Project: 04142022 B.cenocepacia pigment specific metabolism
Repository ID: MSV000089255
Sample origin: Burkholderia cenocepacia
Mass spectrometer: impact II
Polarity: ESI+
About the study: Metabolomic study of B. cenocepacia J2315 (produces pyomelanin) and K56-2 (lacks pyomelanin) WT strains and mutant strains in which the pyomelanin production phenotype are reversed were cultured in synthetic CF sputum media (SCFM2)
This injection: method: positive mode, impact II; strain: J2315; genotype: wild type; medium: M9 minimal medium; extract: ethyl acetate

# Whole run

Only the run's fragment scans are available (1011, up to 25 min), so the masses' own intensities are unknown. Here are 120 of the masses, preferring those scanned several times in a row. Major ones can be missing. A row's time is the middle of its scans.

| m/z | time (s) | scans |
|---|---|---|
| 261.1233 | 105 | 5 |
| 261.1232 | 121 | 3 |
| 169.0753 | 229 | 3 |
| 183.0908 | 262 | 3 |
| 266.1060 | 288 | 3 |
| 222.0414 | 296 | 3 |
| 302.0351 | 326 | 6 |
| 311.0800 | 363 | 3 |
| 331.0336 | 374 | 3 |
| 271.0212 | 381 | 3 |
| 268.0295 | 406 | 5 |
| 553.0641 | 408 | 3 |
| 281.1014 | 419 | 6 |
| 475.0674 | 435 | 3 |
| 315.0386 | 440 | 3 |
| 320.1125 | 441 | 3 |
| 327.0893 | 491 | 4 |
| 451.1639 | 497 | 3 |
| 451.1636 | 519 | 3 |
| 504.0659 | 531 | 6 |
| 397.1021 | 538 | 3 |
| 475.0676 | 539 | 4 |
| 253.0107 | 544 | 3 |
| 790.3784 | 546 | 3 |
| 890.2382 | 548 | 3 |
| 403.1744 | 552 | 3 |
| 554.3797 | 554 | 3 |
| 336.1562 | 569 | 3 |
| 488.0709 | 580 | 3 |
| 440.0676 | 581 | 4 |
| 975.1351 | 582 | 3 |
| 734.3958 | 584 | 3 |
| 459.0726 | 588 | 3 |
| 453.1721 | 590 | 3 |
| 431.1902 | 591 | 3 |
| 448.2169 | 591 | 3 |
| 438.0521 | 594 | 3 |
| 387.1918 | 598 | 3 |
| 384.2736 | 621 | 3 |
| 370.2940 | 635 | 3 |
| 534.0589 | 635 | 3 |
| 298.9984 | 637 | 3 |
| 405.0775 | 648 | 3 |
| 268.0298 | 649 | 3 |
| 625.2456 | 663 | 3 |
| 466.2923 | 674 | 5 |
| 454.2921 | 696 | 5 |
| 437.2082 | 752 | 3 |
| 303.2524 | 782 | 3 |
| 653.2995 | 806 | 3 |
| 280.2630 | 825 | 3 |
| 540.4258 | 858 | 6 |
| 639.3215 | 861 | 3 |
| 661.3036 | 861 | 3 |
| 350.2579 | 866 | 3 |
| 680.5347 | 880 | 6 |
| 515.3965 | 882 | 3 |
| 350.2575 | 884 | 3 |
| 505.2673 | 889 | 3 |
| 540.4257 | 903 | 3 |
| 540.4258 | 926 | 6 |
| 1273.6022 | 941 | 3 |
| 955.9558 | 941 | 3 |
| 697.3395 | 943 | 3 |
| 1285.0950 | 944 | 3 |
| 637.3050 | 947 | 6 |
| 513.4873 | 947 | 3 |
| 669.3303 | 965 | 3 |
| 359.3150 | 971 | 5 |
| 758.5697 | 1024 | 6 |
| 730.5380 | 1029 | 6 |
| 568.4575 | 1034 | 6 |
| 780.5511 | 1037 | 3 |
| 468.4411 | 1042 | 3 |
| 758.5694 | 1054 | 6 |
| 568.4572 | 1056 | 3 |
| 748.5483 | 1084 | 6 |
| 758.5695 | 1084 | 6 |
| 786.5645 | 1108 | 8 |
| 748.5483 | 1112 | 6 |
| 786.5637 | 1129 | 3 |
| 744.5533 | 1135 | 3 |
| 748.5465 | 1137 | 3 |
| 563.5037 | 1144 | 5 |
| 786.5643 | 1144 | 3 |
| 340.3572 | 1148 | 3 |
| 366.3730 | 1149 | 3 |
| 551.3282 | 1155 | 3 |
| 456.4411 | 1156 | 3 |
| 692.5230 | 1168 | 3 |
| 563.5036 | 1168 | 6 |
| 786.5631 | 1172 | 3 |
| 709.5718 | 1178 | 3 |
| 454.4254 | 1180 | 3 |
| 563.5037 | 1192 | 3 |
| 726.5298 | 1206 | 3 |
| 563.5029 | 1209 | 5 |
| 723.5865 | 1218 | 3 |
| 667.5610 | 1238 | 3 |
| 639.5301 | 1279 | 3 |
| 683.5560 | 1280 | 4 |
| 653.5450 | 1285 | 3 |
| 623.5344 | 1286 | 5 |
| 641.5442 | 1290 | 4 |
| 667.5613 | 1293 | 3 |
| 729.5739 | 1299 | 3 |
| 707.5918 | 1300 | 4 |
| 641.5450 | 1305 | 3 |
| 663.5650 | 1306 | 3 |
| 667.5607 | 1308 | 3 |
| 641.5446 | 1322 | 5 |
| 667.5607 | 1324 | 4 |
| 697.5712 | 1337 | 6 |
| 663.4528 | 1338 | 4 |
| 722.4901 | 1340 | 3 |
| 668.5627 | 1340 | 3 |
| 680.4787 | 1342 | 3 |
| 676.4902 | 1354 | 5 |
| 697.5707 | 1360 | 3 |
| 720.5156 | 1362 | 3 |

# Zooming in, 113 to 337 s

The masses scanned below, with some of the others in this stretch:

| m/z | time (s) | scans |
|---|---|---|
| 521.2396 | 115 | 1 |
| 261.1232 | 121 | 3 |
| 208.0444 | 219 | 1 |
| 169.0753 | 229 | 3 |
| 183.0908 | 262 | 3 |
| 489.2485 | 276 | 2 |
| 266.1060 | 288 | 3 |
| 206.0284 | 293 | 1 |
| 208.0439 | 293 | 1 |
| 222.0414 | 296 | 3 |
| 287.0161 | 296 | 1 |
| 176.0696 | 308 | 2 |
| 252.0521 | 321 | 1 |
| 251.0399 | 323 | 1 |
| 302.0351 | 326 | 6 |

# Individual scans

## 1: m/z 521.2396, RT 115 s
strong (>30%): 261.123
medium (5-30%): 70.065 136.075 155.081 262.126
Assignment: Ion formula C28H33N4O6+; adduct and structure open. Likely class: Carboxylic acids and derivatives.
Peaks: 261.123 C14H17N2O3+; 155.081 C7H11N2O2+; 136.075 C8H10NO+; 70.065 C4H8N+

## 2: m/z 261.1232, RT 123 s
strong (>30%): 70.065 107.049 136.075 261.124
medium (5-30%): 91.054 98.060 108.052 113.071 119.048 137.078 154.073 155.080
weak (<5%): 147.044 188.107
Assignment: Putatively cyclo(tyrosyl-prolyl) (C14H16N2O3, [M+H]+): C1CCC2C(O)=NC(Cc3ccc(O)cc3)C(=O)N12. Compound class: Carboxylic acids and derivatives.
Peaks: 261.124 C14H17N2O3+ (precursor); 188.107 C12H14NO+ loss of C2H3NO2; 155.080 C7H11N2O2+; 154.073 C7H10N2O2+•; 147.044 C9H7O2+; 136.075 C8H10NO+ tyrosine immonium; 119.048 C8H7O+; 113.071 C5H9N2O+; 107.049 C7H7O+ hydroxybenzyl; 98.060 C5H8NO+; 91.054 C7H7+ benzyl/tropylium; 70.065 C4H8N+ pyrrolinium (proline/pyrrolidine immonium)

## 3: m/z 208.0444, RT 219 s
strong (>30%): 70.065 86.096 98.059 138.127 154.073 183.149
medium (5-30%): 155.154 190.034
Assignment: Mass differences fit H2O to 190.034. By mass alone: 70.065 C4H8N+. Possible markers: 70.065 (proline immonium).

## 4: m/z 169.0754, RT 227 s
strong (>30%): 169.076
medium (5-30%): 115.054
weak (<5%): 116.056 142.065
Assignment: Tentatively Norharman, c1ccc2c(c1)[nH]c1cnccc12 or a related isomer (C11H8N2, [M+H]+). Likely class: Indoles and derivatives.
Candidates for C11H8N2 [M+H]+, with the chance of each: Norharman, c1ccc2c(c1)[nH]c1cnccc12: 33%; 5-Carboline, c1ccc2c(c1)[nH]c1ccncc12: 4%; something else: 63%
Peaks: 169.076 C11H9N2+ (precursor); 142.065 C10H8N+ loss of HCN; 115.054 C9H7+ loss of C2H2N2

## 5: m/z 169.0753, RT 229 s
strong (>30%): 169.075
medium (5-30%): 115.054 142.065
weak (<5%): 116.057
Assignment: Likely formula C11H8N2 ([M+H]+, ion C11H9N2+).
Candidates for C11H8N2 [M+H]+, with the chance of each: Norharman, c1ccc2c(c1)[nH]c1cnccc12: 13%; 5-Carboline, c1ccc2c(c1)[nH]c1ccncc12: 3%; something else: 84%
Peaks: 169.075 C11H9N2+ (precursor); 142.065 C10H8N+ loss of HCN; 115.054 C9H7+ loss of C2H2N2

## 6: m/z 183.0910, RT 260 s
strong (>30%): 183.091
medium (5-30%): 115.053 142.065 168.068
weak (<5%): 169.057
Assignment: Harman, Cc1nccc2c1[nH]c1ccccc12; C12H10N2, [M+H]+. No standard was run. Likely class: Harmala alkaloids.
Candidates for C12H10N2 [M+H]+, with the chance of each: Harman, Cc1nccc2c1[nH]c1ccccc12: 91%; something else: 9%
Peaks: 183.091 C12H11N2+ (precursor); 168.068 C11H8N2+•; 142.065 C10H8N+ loss of C2H3N; 115.053 C9H7+ loss of C3H4N2

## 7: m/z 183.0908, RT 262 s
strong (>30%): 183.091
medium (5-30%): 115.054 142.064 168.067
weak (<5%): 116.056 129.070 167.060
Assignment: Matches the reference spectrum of Harman. Formula C12H10N2, ion [M+H]+, structure Cc1nccc2c1[nH]c1ccccc12. Belongs to Harmala alkaloids.
Peaks: 183.091 C12H11N2+ (precursor); 168.067 C11H8N2+•; 167.060 C11H7N2+ loss of CH4; 142.064 C10H8N+ loss of C2H3N; 115.054 C9H7+ loss of C3H4N2

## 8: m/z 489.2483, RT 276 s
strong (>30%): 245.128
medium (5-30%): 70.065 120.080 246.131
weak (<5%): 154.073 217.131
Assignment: Ion formula C28H33N4O4+; adduct and structure open. Likely class: Carboxylic acids and derivatives.
Peaks: 245.128 C14H17N2O2+; 120.080 C8H10N+; 70.065 C4H8N+

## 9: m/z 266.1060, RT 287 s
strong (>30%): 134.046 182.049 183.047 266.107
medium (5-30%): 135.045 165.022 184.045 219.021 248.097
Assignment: [M+H]+ of C11H15N5OS, probably CSc1nc(NCC=C(C)CO)c2[nH]cnc2n1. Likely class: Imidazopyrimidines.
Candidates for C11H15N5OS [M+H]+, with the chance of each: CSc1nc(NCC=C(C)CO)c2[nH]cnc2n1: 73%; something else: 27%
Peaks: 266.107 C11H16N5OS+ (precursor); 248.097 C11H14N5S+ loss of H2O; 182.049 C6H8N5S+ loss of C5H8O; 165.022 C6H5N4S+; 134.046 C5H4N5+

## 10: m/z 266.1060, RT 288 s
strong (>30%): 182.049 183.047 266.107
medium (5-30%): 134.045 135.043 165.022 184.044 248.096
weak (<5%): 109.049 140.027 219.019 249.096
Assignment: [M+H]+ of C11H15N5OS, probably CSc1nc(NCC=C(C)CO)c2[nH]cnc2n1. Likely class: Imidazopyrimidines.
Candidates for C11H15N5OS [M+H]+, with the chance of each: CSc1nc(NCC=C(C)CO)c2[nH]cnc2n1: 72%; something else: 28%
Peaks: 266.107 C11H16N5OS+ (precursor); 248.096 C11H14N5S+ loss of H2O; 182.049 C6H8N5S+ loss of C5H8O; 165.022 C6H5N4S+; 134.045 C5H4N5+

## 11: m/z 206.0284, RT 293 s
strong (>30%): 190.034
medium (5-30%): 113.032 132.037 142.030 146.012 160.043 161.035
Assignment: Ranked ion formulas (unconfirmed): C6H8NO7+, score 0.08.

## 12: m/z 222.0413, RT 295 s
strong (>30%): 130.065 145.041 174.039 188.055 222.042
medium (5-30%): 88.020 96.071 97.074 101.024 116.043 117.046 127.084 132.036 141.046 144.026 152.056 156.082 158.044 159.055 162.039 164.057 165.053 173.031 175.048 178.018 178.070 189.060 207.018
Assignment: Mass differences fit CH4S to 174.039. By mass alone: 130.065 C9H8N+, 101.024 C4H5O3+. Possible markers: 130.065 (indole methylene).

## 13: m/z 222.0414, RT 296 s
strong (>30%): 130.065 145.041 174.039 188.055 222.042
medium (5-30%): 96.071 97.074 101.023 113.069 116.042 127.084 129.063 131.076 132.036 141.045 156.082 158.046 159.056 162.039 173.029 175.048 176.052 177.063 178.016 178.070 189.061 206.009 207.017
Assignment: By mass alone: 130.065 C9H8N+, 101.023 C4H5O3+. Possible markers: 130.065 (indole methylene).

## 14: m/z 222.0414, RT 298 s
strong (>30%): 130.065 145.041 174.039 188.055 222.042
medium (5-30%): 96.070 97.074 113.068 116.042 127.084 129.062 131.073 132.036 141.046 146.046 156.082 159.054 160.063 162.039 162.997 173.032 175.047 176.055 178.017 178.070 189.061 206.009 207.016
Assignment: Mass differences fit CH4S to 174.039. By mass alone: 130.065 C9H8N+. Possible markers: 130.065 (indole methylene).

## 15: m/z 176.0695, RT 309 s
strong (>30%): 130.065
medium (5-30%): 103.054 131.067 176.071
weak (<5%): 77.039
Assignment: [M+H]+ of C10H9NO2, probably Indole-3-acetic acid, O=C(O)Cc1c[nH]c2ccccc12. Likely class: Indoles and derivatives.
Candidates for C10H9NO2 [M+H]+, with the chance of each: Indole-3-acetic acid, O=C(O)Cc1c[nH]c2ccccc12: 71%; something else: 29%
Peaks: 176.071 C10H10NO2+ (precursor); 130.065 C9H8N+ indolylmethyl (quinolinium); 103.054 C8H7+ loss of C2H3NO2

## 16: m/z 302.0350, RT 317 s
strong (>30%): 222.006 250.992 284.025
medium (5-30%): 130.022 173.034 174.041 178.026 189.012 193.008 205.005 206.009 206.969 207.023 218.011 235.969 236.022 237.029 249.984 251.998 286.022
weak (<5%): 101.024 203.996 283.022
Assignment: Ranked ion formulas (unconfirmed): C11H13ClN3O3S+, score 0.13.

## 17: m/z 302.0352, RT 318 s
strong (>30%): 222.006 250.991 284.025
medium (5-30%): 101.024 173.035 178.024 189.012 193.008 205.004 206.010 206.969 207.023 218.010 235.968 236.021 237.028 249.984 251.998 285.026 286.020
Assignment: Ranked ion formulas (unconfirmed): C11H13ClN3O3S+, score 0.49. Mass differences fit H2O to 284.025. By mass alone: 101.024 C4H5O3+.

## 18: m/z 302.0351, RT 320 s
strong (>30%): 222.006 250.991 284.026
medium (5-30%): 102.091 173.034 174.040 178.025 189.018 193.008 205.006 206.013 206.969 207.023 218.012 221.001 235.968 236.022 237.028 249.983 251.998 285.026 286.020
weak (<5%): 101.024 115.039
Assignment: Ranked ion formulas (unconfirmed): C11H13ClN3O3S+, score 0.47.

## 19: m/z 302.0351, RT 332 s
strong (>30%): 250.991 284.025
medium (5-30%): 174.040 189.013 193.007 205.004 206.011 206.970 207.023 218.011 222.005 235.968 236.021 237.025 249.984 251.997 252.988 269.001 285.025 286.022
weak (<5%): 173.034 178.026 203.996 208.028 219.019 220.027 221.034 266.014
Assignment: Ranked ion formulas (unconfirmed): C11H13ClN3O3S+, score 0.47. Mass differences fit H2O to 284.025.

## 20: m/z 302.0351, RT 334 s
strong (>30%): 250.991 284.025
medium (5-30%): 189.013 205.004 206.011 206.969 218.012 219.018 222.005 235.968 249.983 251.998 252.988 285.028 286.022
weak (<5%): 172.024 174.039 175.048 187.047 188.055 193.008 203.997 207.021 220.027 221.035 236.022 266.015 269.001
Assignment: Ranked ion formulas (unconfirmed): C11H13ClN3O3S+, score 0.13. Mass differences fit H2O to 284.025.

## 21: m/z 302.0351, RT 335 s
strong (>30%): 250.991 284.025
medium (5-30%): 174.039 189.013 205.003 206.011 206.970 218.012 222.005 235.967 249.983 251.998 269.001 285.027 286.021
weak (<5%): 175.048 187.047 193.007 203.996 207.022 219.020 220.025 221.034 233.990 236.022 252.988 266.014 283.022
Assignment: Ranked ion formulas (unconfirmed): C11H13ClN3O3S+, score 0.13. Mass differences fit H2O to 284.025.

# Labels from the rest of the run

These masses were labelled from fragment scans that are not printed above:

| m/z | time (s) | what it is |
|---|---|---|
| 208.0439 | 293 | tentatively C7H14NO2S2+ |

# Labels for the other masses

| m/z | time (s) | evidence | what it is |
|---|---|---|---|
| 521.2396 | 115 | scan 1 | C28H33N4O6+ |
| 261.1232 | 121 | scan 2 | putatively cyclo(tyrosyl-prolyl), C14H16N2O3 [M+H]+ |
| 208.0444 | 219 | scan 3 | unlabelled |
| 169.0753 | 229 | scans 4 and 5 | tentatively Norharman or an isomer, C11H8N2 [M+H]+ |
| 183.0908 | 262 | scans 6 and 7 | Harman, C12H10N2 [M+H]+ |
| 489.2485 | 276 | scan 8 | C28H33N4O4+ |
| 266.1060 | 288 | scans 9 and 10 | likely CSc1nc(NCC=C(C)CO)c2[nH]cnc2n1, C11H15N5OS [M+H]+ |
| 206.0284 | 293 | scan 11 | unlabelled |
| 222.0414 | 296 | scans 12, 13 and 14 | unlabelled |
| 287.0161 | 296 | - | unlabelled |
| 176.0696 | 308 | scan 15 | likely Indole-3-acetic acid, C10H9NO2 [M+H]+ |
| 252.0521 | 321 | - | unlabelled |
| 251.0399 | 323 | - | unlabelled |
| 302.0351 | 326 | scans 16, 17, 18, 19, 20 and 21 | unlabelled |